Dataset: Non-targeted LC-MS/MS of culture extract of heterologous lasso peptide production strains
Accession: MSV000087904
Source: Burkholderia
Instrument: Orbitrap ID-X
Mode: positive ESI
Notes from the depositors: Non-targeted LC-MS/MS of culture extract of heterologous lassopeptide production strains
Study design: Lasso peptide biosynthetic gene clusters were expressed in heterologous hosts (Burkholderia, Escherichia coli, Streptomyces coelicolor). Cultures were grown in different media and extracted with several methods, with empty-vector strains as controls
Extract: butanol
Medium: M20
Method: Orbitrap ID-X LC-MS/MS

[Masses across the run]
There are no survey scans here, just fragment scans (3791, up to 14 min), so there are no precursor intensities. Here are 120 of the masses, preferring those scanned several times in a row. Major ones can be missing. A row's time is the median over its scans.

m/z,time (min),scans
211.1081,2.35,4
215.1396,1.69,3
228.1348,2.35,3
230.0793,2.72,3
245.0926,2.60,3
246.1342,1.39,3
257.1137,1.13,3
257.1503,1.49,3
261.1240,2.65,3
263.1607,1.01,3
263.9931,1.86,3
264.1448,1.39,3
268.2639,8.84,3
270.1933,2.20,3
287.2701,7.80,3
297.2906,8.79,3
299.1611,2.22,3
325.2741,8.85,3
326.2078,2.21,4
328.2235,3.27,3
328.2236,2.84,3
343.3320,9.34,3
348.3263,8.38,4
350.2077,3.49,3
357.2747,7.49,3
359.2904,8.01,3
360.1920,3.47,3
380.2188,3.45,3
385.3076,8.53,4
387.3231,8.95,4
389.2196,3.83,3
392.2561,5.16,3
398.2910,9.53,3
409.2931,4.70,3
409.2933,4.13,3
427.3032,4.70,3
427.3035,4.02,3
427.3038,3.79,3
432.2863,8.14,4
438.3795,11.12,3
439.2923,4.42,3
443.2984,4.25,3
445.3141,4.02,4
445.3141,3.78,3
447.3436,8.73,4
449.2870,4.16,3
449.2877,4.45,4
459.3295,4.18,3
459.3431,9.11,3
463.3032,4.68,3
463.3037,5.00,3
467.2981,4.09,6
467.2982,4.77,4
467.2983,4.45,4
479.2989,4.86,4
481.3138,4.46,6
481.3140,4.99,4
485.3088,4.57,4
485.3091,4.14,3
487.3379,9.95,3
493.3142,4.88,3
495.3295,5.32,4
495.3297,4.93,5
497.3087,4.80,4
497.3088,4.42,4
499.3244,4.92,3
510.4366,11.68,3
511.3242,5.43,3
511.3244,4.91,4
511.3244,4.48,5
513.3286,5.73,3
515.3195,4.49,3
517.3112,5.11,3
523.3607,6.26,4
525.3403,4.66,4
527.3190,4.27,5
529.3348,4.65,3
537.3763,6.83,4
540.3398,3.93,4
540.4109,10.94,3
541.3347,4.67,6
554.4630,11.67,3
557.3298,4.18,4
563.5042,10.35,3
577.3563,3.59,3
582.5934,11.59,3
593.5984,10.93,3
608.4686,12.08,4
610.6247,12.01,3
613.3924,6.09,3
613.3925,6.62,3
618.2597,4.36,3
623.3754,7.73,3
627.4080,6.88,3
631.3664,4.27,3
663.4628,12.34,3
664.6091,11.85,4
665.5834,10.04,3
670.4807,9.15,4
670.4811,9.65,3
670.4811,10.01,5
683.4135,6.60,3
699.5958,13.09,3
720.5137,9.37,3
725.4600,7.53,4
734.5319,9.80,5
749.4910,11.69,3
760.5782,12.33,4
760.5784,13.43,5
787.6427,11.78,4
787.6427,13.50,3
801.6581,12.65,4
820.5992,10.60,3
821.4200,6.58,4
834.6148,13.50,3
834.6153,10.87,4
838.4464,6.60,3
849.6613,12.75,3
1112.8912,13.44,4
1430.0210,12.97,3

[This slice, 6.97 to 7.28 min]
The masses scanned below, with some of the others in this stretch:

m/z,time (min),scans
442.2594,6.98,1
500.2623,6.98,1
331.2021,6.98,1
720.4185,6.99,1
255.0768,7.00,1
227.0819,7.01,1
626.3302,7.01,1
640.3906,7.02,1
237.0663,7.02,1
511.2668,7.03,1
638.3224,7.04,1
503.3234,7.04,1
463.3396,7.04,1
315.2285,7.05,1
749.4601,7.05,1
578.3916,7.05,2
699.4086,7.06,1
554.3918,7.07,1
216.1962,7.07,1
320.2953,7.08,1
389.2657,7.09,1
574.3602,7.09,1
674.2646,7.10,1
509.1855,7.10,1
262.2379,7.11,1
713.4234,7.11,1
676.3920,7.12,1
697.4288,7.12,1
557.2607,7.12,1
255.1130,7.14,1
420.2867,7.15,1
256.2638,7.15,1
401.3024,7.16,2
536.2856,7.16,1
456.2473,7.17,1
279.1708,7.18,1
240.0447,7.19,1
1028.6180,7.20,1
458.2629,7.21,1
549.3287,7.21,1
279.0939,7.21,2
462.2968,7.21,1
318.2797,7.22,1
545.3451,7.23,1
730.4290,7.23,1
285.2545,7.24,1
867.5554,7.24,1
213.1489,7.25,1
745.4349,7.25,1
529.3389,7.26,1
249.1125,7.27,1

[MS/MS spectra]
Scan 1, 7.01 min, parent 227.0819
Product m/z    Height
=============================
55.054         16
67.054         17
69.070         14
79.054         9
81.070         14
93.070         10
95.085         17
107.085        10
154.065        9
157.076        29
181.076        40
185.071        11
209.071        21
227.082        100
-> The ion is C13H11N2O2+. May be an in-source fragment. (p = 1.00).
Peak formulas, by exact mass:
  227.082 C13H11N2O2+ precursor
  209.071 C13H9N2O+ (loss of H2O)
  185.071 C11H9N2O+ (loss of C2H2O)
  181.076 C12H9N2+ (loss of CH2O2)
  157.076 C10H9N2+ (loss of C3H2O2)
  154.065 C11H8N+ (loss of C2H3NO2)
  79.054 C6H7+ (loss of C7H4N2O2)
  67.054 C5H7+ (loss of C8H4N2O2)

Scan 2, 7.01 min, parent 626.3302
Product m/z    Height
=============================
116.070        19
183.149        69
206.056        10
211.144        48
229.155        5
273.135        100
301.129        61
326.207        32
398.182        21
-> C31H44N7O7+; most likely C31H43N7O7 as [M+H]+. No structure assigned. (p = 0.82).
Peak formulas, by exact mass:
  398.182 C20H24N5O4+
  326.207 C16H28N3O4+
  273.135 C14H17N4O2+
  229.155 C11H21N2O3+
  211.144 C11H19N2O2+
  206.056 C9H8N3O3+
  183.149 C10H19N2O+
  116.070 C5H10NO2+

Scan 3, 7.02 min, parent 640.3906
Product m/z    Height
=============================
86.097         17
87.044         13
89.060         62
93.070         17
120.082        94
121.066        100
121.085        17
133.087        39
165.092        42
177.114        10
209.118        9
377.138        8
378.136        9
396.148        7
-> The ion is C30H58NO13+. (p = 0.99). Likely class: Phenol ethers.
Peak formulas, by exact mass:
  396.148 C15H26NO11+
  209.118 C12H17O3+
  133.087 C6H13O3+
  121.066 C8H9O+
  93.070 C7H9+
  89.060 C4H9O2+
  87.044 C4H7O2+

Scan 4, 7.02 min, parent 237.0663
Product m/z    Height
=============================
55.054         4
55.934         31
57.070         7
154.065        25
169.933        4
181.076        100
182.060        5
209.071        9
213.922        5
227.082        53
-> The ion is C14H9N2O2+. (p = 0.94).
Peak formulas, by exact mass:
  209.071 C13H9N2O+ (loss of CO)
  182.060 C12H8NO+ (loss of C2HNO)
  181.076 C12H9N2+ (loss of C2O2)
  154.065 C11H8N+ (loss of C3HNO2)

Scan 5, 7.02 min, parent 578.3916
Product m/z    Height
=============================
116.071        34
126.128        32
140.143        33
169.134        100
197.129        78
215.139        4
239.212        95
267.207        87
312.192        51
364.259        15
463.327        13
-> C30H52N5O6+; most likely C30H51N5O6 as [M+H]+. No structure assigned. (p = 0.97). Likely class: Polypeptides.
Peak formulas, by exact mass:
  463.327 C25H43N4O4+ (loss of C5H9NO2)
  364.259 C20H34N3O3+
  312.192 C15H26N3O4+
  267.207 C15H27N2O2+
  239.212 C14H27N2O+
  215.139 C10H19N2O3+
  197.129 C10H17N2O2+
  169.134 C9H17N2O+
  140.143 C9H18N+
  126.128 C8H16N+
  116.071 C5H10NO2+

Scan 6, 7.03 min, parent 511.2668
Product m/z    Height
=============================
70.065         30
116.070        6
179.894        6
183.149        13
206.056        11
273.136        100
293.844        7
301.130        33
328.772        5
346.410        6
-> Fragments with one fitting formula: 116.070 C5H10NO2+, 70.065 C4H8N+. Possible markers: 70.065 (proline immonium). Formula: undetermined. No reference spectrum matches.

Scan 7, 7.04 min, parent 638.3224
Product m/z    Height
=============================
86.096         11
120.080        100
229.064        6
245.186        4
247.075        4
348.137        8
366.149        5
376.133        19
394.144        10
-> C30H48N5O8S+; most likely C30H47N5O8S as [M+H]+. No structure assigned. (p = 0.97). Likely class: Polypeptides.
Peak formulas, by exact mass:
  394.144 C18H24N3O5S+
  376.133 C18H22N3O4S+
  366.149 C17H24N3O4S+
  120.080 C8H10N+
  86.096 C5H12N+

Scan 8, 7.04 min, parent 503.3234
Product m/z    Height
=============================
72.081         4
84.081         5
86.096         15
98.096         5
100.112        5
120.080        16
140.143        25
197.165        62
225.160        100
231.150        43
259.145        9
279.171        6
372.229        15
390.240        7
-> Tentative composition C27H43N4O5+. (p = 0.64).
Peak formulas, by exact mass:
  372.229 C21H30N3O3+ (loss of C6H13NO2)
  279.171 C15H23N2O3+
  259.145 C15H19N2O2+
  231.150 C14H19N2O+
  225.160 C12H21N2O2+
  197.165 C11H21N2O+
  140.143 C9H18N+
  120.080 C8H10N+
  100.112 C6H14N+
  98.096 C6H12N+
  86.096 C5H12N+
  84.081 C5H10N+

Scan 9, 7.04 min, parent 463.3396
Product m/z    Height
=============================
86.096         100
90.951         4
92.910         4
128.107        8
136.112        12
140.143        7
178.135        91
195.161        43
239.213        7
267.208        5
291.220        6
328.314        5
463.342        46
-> Fragments with one fitting formula: 140.143 C9H18N+, 136.112 C9H14N+, 128.107 C7H14NO+, 86.096 C5H12N+. Possible markers: 86.096 (leucine or isoleucine immonium). Formula: undetermined. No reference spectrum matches.

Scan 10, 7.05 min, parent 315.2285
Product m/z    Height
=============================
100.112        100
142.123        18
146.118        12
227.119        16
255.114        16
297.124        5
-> C16H31N2O4+; most likely C16H30N2O4 as [M+H]+. No structure assigned. (p = 0.72).
Peak formulas, by exact mass:
  146.118 C7H16NO2+ (loss of C9H15NO2)
  142.123 C8H16NO+ (loss of C8H15NO3)
  100.112 C6H14N+

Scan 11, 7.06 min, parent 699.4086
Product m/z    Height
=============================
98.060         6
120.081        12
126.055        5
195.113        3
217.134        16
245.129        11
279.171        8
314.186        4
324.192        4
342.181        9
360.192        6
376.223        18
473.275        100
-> C36H55N6O8+; most likely C36H54N6O8 as [M+H]+. No structure assigned. (p = 0.97). Likely class: Polypeptides.
Peak formulas, by exact mass:
  473.275 C25H37N4O5+
  376.223 C20H30N3O4+
  360.192 C19H26N3O4+
  342.181 C19H24N3O3+
  324.192 C16H26N3O4+
  279.171 C15H23N2O3+
  245.129 C14H17N2O2+
  217.134 C13H17N2O+
  126.055 C6H8NO2+
  120.081 C8H10N+
  98.060 C5H8NO+

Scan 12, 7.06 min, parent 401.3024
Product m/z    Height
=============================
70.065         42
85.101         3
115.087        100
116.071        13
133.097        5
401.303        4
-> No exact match. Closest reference: FA 16:1 amide of ornithine ([M+H]+ 369.3112), shifted by +31.9898 (+O2). Formula C21H40N2O5, [M+H]+. Reads as two more oxygens.
Peak formulas, by exact mass:
  401.303 C21H41N2O5+ precursor
  133.097 C5H13N2O2+
  116.071 C5H10NO2+
  115.087 C5H11N2O+
  70.065 C4H8N+

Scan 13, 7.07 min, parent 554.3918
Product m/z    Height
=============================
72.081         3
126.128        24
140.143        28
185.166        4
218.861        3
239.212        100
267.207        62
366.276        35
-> Fragments with one fitting formula: 140.143 C9H18N+, 126.128 C8H16N+. Formula: undetermined. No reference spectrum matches.

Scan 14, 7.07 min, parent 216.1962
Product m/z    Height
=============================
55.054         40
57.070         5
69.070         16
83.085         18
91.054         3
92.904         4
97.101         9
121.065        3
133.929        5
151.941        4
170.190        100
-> C12H26NO2+; most likely C12H25NO2 as [M+H]+. No structure assigned. (p = 0.98). Likely class: Carboxylic acids and derivatives.
Peak formulas, by exact mass:
  170.190 C11H24N+ (loss of CH2O2)
  97.101 C7H13+ (loss of C5H13NO2)
  83.085 C6H11+ (loss of C6H15NO2)
  69.070 C5H9+ (loss of C7H17NO2)
  57.070 C4H9+ (loss of C8H17NO2)
  55.054 C4H7+ (loss of C8H19NO2)
Chance of each structure for C12H25NO2 [M+H]+:
  2-aminododecanoic acid, CCCCCCCCCCC(N)C(=O)O 0.46
  CC(C)CCCCCCCC(N)C(=O)O (in silico) 0.08
  something else 0.46

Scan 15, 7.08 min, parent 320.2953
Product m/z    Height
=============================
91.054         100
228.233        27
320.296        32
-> The ion is C21H38NO+. (p = 1.00). Likely class: Benzene and substituted derivatives.
Peak formulas, by exact mass:
  320.296 C21H38NO+ precursor
  228.233 C14H30NO+ (loss of C7H8)
  91.054 C7H7+

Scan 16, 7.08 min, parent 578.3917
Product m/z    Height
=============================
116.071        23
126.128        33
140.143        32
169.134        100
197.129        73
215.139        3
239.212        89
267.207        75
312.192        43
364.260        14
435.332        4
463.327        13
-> C30H52N5O6+; most likely C30H51N5O6 as [M+H]+. No structure assigned. (p = 0.97).
Peak formulas, by exact mass:
  463.327 C25H43N4O4+ (loss of C5H9NO2)
  364.260 C20H34N3O3+
  312.192 C15H26N3O4+
  267.207 C15H27N2O2+
  239.212 C14H27N2O+
  197.129 C10H17N2O2+
  169.134 C9H17N2O+
  140.143 C9H18N+
  126.128 C8H16N+
  116.071 C5H10NO2+

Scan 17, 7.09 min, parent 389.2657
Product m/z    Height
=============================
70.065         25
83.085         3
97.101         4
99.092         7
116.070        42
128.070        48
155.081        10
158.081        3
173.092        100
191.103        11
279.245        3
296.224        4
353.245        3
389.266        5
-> C19H37N2O6+; most likely C19H36N2O6 as [M+H]+. No structure assigned. (p = 0.99). Likely class: Carboxylic acids and derivatives.
Peak formulas, by exact mass:
  389.266 C19H37N2O6+ precursor
  191.103 C7H15N2O4+ (loss of C12H22O2)
  173.092 C7H13N2O3+
  155.081 C7H11N2O2+
  128.070 C6H10NO2+
  116.070 C5H10NO2+
  99.092 C5H11N2+
  70.065 C4H8N+

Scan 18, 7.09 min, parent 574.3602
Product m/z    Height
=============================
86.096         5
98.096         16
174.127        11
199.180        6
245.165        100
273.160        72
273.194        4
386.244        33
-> C30H48N5O6+; most likely C15H22N2O3 as [2M+NH4]+. No structure assigned. (p = 0.87). Likely class: Carboxylic acids and derivatives. This ion alone may not settle the call.
Peak formulas, by exact mass:
  386.244 C22H32N3O3+ (loss of C8H16N2O3)
  273.160 C16H21N2O2+
  245.165 C15H21N2O+
  199.180 C11H23N2O+
  174.127 C12H16N+
  98.096 C6H12N+
  86.096 C5H12N+

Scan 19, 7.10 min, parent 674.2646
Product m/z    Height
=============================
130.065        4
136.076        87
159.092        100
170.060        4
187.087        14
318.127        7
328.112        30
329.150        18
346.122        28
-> The ion is C35H40N5O7S+. (p = 0.99). Likely class: Polypeptides.
Peak formulas, by exact mass:
  187.087 C11H11N2O+
  159.092 C10H11N2+
  136.076 C8H10NO+

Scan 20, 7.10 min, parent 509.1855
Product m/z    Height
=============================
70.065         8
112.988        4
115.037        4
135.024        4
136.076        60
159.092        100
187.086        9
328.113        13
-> Fragments with one fitting formula: 159.092 C10H11N2+, 136.076 C8H10NO+, 70.065 C4H8N+. Possible markers: 159.092 (tryptophan immonium), 136.076 (tyrosine immonium). Formula: undetermined. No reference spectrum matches.

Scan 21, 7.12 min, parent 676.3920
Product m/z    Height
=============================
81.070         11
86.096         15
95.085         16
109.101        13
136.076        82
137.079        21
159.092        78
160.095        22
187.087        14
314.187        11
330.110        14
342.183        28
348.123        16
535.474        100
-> Fragments with one fitting formula: 159.092 C10H11N2+, 136.076 C8H10NO+, 109.101 C8H13+, 95.085 C7H11+, 86.096 C5H12N+, 81.070 C6H9+. Possible markers: 159.092 (tryptophan immonium), 136.076 (tyrosine immonium). Formula: undetermined. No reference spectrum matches.

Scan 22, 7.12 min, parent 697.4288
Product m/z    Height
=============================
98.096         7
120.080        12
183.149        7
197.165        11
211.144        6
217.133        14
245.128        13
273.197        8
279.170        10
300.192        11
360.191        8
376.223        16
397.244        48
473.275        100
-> C37H57N6O7+; most likely C37H56N6O7 as [M+H]+. No structure assigned. (p = 0.88). Likely class: Polypeptides.
Peak formulas, by exact mass:
  473.275 C25H37N4O5+
  397.244 C19H33N4O5+
  376.223 C20H30N3O4+
  360.191 C19H26N3O4+
  300.192 C14H26N3O4+
  279.170 C15H23N2O3+
  273.197 C17H25N2O+
  245.128 C14H17N2O2+
  217.133 C13H17N2O+
  211.144 C11H19N2O2+
  197.165 C11H21N2O+
  183.149 C10H19N2O+
  120.080 C8H10N+
  98.096 C6H12N+

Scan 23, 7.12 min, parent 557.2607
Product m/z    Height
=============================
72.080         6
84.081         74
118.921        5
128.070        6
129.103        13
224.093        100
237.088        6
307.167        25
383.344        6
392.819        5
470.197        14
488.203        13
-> C28H37N4O8+; most likely C28H36N4O8 as [M+H]+. No structure assigned. (p = 0.81).
Peak formulas, by exact mass:
  488.203 C24H30N3O8+ (loss of C4H7N)
  470.197 C27H26N4O4+•
  307.167 C19H21N3O+•
  237.088 C11H13N2O4+
  224.093 C11H14NO4+
  129.103 C6H13N2O+
  128.070 C6H10NO2+
  84.081 C5H10N+
  72.080 C4H10N+

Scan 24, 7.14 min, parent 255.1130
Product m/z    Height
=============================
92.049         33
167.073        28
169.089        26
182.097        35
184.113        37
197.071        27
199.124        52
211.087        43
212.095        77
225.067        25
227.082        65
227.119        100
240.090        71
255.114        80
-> C15H15N2O2+; most likely C15H14N2O2 as [M+H]+. No structure assigned. (p = 0.87).
Peak formulas, by exact mass:
  255.114 C15H15N2O2+ precursor
  227.082 C13H11N2O2+ (loss of C2H4)
  212.095 C13H12N2O+•
  211.087 C13H11N2O+ (loss of C2H4O)
  199.124 C13H15N2+ (loss of C2O2)
  197.071 C12H9N2O+ (loss of C3H6O)
  184.113 C13H14N+ (loss of C2HNO2)
  182.097 C13H12N+ (loss of C2H3NO2)
  169.089 C12H11N+•
  167.073 C12H9N+•
  92.049 C6H6N+ (loss of C9H9NO2)

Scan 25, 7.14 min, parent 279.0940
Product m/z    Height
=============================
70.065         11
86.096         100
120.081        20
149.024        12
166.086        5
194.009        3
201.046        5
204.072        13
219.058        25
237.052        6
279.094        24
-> Fragments with one fitting formula: 120.081 C8H10N+, 86.096 C5H12N+, 70.065 C4H8N+. Possible markers: 120.081 (phenylalanine immonium), 86.096 (leucine or isoleucine immonium). Tentative formulas, best first: C8H15N4O7+, score 0.09. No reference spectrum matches.

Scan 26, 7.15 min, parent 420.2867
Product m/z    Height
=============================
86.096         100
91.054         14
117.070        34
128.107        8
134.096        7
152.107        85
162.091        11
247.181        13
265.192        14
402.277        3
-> Tentatively CC(=O)NC(CC(C)C)C(=O)NC(CC(C)C)C(=O)NC(CO)Cc1ccccc1 or a related isomer (C23H37N3O4, [M+H]+). (p = 0.51). Likely class: Carboxylic acids and derivatives.
Peak formulas, by exact mass:
  265.192 C15H25N2O2+ (loss of C8H13NO2)
  247.181 C15H23N2O+ (loss of C8H15NO3)
  162.091 C10H12NO+
  152.107 C9H14NO+
  134.096 C9H12N+
  128.107 C7H14NO+
  117.070 C9H9+
  91.054 C7H7+
  86.096 C5H12N+
Chance of each structure for C23H37N3O4 [M+H]+:
  CC(=O)NC(CC(C)C)C(=O)NC(CC(C)C)C(=O)NC(CO)Cc1ccccc1 0.19
  something else 0.81

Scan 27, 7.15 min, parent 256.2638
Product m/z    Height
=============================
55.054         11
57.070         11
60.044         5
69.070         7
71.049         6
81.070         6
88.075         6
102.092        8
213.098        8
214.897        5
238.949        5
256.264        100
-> C16H34NO+; most likely C16H33NO as [M+H]+. No structure assigned. (p = 0.71).
Peak formulas, by exact mass:
  256.264 C16H34NO+ precursor
  102.092 C5H12NO+ (loss of C11H22)
  88.075 C4H10NO+ (loss of C12H24)
  81.070 C6H9+
  71.049 C4H7O+ (loss of C12H27N)
  69.070 C5H9+ (loss of C11H25NO)
  60.044 C2H6NO+ (loss of C14H28)
  57.070 C4H9+ (loss of C12H25NO)
  55.054 C4H7+

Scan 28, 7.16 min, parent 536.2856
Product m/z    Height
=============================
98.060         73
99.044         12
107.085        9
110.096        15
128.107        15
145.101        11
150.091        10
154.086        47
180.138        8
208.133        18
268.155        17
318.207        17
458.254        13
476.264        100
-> Tentatively Thailanstatin A, CC(=O)OC(C)C=CC(=O)NC1CC(C)C(CC=C(C)C=CC2OC(CC(=O)O)CC3(CO3)C2O)OC1C or a related isomer (C28H41NO9, [M+H]+). (p = 0.51).
Peak formulas, by exact mass:
  476.264 C26H38NO7+ (loss of C2H4O2)
  458.254 C26H36NO6+ (loss of C2H6O3)
  318.207 C19H28NO3+
  268.155 C14H22NO4+
  208.133 C12H18NO2+
  180.138 C11H18NO+
  154.086 C8H12NO2+
  150.091 C9H12NO+
  145.101 C11H13+
  128.107 C7H14NO+
  110.096 C7H12N+
  107.085 C8H11+
  99.044 C5H7O2+
  98.060 C5H8NO+
Chance of each structure for C28H41NO9 [M+H]+:
  Thailanstatin A, CC(=O)OC(C)C=CC(=O)NC1CC(C)C(CC=C(C)C=CC2OC(CC(=O)O)CC3(CO3)C2O)OC1C 0.35
  something else 0.65

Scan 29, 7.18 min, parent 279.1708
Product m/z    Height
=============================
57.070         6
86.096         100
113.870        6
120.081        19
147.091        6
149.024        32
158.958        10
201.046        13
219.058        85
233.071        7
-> C15H23N2O3+; most likely C15H22N2O3 as [M+H]+. No structure assigned. (p = 0.93). Likely class: Carboxylic acids and derivatives.
Peak formulas, by exact mass:
  149.024 C8H5O3+ (loss of C7H18N2)
  147.091 C9H11N2+ (loss of C6H12O3)
  120.081 C8H10N+ (loss of C7H13NO3)
  86.096 C5H12N+ (loss of C10H11NO3)
  57.070 C4H9+
Chance of each structure for C15H22N2O3 [M+H]+:
  H-Leu-Phe-OH, CC(C)CC(N)C(=O)NC(Cc1ccccc1)C(=O)O 0.16
  H-Ile-Phe, CCC(C)C(N)C(=O)NC(Cc1ccccc1)C(=O)O 0.11
  something else 0.73

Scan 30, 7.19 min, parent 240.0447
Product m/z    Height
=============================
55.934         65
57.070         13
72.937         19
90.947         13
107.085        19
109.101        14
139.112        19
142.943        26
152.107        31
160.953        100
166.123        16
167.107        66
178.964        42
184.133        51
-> Formula: undetermined. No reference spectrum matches.

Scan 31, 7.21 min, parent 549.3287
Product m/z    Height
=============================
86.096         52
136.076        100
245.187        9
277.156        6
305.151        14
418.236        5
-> Fragments with one fitting formula: 136.076 C8H10NO+, 86.096 C5H12N+. Possible markers: 136.076 (tyrosine immonium), 86.096 (leucine or isoleucine immonium). Tentative formulas, best first: C26H50N2O8P+, score 0.10. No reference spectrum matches.

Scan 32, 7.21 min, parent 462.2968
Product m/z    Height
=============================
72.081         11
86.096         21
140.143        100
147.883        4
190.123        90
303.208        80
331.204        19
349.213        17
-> Tentative formulas, best first: C25H40N3O5+, score 0.58; C21H46NNaO6P+, score 0.29; C23H45NO6P+, score 0.12. Top candidate: [M+H]+ of C25H39N3O5. Under C25H40N3O5+: fragments: 349.213 C19H29N2O4+, 303.208 C18H27N2O2+, 190.123 C12H16NO+, 140.143 C9H18N+, 86.096 C5H12N+, 72.081 C4H10N+. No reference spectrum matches.

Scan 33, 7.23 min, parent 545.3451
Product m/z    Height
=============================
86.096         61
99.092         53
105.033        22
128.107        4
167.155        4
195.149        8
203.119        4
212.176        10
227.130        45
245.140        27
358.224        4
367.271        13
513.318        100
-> Mass differences fit CH4O to 513.318. Fragments with one fitting formula: 99.092 C5H11N2+, 86.096 C5H12N+. Possible markers: 86.096 (leucine or isoleucine immonium). Tentative formulas, best first: C28H45N6O5+, score 0.09. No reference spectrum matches.

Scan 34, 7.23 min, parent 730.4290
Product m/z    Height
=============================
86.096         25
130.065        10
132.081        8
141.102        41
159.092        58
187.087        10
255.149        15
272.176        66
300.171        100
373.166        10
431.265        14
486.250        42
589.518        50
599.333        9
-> C40H56N7O6+; most likely C40H55N7O6 as [M+H]+. No structure assigned. (p = 0.94).
Peak formulas, by exact mass:
  599.333 C34H43N6O4+ (loss of C6H13NO2)
  486.250 C28H32N5O3+
  431.265 C23H35N4O4+
  300.171 C17H22N3O2+
  272.176 C16H22N3O+
  255.149 C16H19N2O+
  187.087 C11H11N2O+
  159.092 C10H11N2+
  141.102 C7H13N2O+
  132.081 C9H10N+
  130.065 C9H8N+
  86.096 C5H12N+

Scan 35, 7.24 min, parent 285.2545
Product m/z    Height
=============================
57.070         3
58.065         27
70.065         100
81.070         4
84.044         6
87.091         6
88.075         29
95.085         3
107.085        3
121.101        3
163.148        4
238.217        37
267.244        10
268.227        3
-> The ion is C16H33N2O2+. (p = 0.99).
Peak formulas, by exact mass:
  267.244 C16H31N2O+ (loss of H2O)
  238.217 C15H28NO+ (loss of CH5NO)
  88.075 C4H10NO+ (loss of C12H23NO)
  87.091 C4H11N2+ (loss of C12H22O2)
  84.044 C4H6NO+
  70.065 C4H8N+
  58.065 C3H8N+

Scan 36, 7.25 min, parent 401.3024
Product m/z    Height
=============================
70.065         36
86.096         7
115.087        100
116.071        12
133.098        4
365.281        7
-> C21H41N2O5+; most likely C21H40N2O5 as [M+H]+. No structure assigned. (p = 0.98).
Peak formulas, by exact mass:
  365.281 C21H37N2O3+ (loss of 2 H2O)
  133.098 C5H13N2O2+
  116.071 C5H10NO2+
  115.087 C5H11N2O+
  86.096 C5H12N+
  70.065 C4H8N+

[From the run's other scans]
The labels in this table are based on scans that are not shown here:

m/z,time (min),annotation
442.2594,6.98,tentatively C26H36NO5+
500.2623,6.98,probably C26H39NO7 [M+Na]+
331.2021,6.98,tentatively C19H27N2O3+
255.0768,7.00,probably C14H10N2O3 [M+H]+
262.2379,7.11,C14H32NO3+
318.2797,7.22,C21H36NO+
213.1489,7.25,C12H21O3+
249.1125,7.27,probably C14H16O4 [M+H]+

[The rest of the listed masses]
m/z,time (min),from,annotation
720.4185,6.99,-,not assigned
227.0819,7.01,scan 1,C13H11N2O2+
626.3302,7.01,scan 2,probably C31H43N7O7 [M+H]+
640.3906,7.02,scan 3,C30H58NO13+
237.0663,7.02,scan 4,C14H9N2O2+
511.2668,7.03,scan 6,not assigned
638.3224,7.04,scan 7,probably C30H47N5O8S [M+H]+
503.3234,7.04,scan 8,tentatively C27H43N4O5+
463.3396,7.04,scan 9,not assigned
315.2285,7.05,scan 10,probably C16H30N2O4 [M+H]+
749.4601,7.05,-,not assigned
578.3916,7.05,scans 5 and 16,probably C30H51N5O6 [M+H]+
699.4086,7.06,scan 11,probably C36H54N6O8 [M+H]+
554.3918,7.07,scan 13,not assigned
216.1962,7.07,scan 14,probably C12H25NO2 [M+H]+
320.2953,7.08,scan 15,C21H38NO+
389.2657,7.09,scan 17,probably C19H36N2O6 [M+H]+
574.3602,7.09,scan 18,probably C15H22N2O3 [2M+NH4]+
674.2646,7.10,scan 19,C35H40N5O7S+
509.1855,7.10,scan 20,not assigned
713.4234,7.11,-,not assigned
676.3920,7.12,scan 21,not assigned
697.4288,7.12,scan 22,probably C37H56N6O7 [M+H]+
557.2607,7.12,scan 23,probably C28H36N4O8 [M+H]+
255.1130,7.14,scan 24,probably C15H14N2O2 [M+H]+
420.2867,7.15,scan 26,"tentatively CC(=O)NC(CC(C)C)C(=O)NC(CC(C)C)C(=O)NC(CO)Cc1ccccc1 or an isomer, C23H37N3O4 [M+H]+"
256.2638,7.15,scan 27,probably C16H33NO [M+H]+
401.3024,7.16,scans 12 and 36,probably C21H40N2O5 [M+H]+
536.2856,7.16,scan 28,"tentatively Thailanstatin A or an isomer, C28H41NO9 [M+H]+"
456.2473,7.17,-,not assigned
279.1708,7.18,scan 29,probably C15H22N2O3 [M+H]+
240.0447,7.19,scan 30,not assigned
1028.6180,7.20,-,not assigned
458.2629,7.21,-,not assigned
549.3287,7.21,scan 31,not assigned
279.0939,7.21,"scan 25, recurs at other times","not assigned (perhaps background, or a peak's tail)"
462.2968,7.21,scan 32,not assigned
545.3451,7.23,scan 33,not assigned
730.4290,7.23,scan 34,probably C40H55N7O6 [M+H]+
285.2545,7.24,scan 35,C16H33N2O2+
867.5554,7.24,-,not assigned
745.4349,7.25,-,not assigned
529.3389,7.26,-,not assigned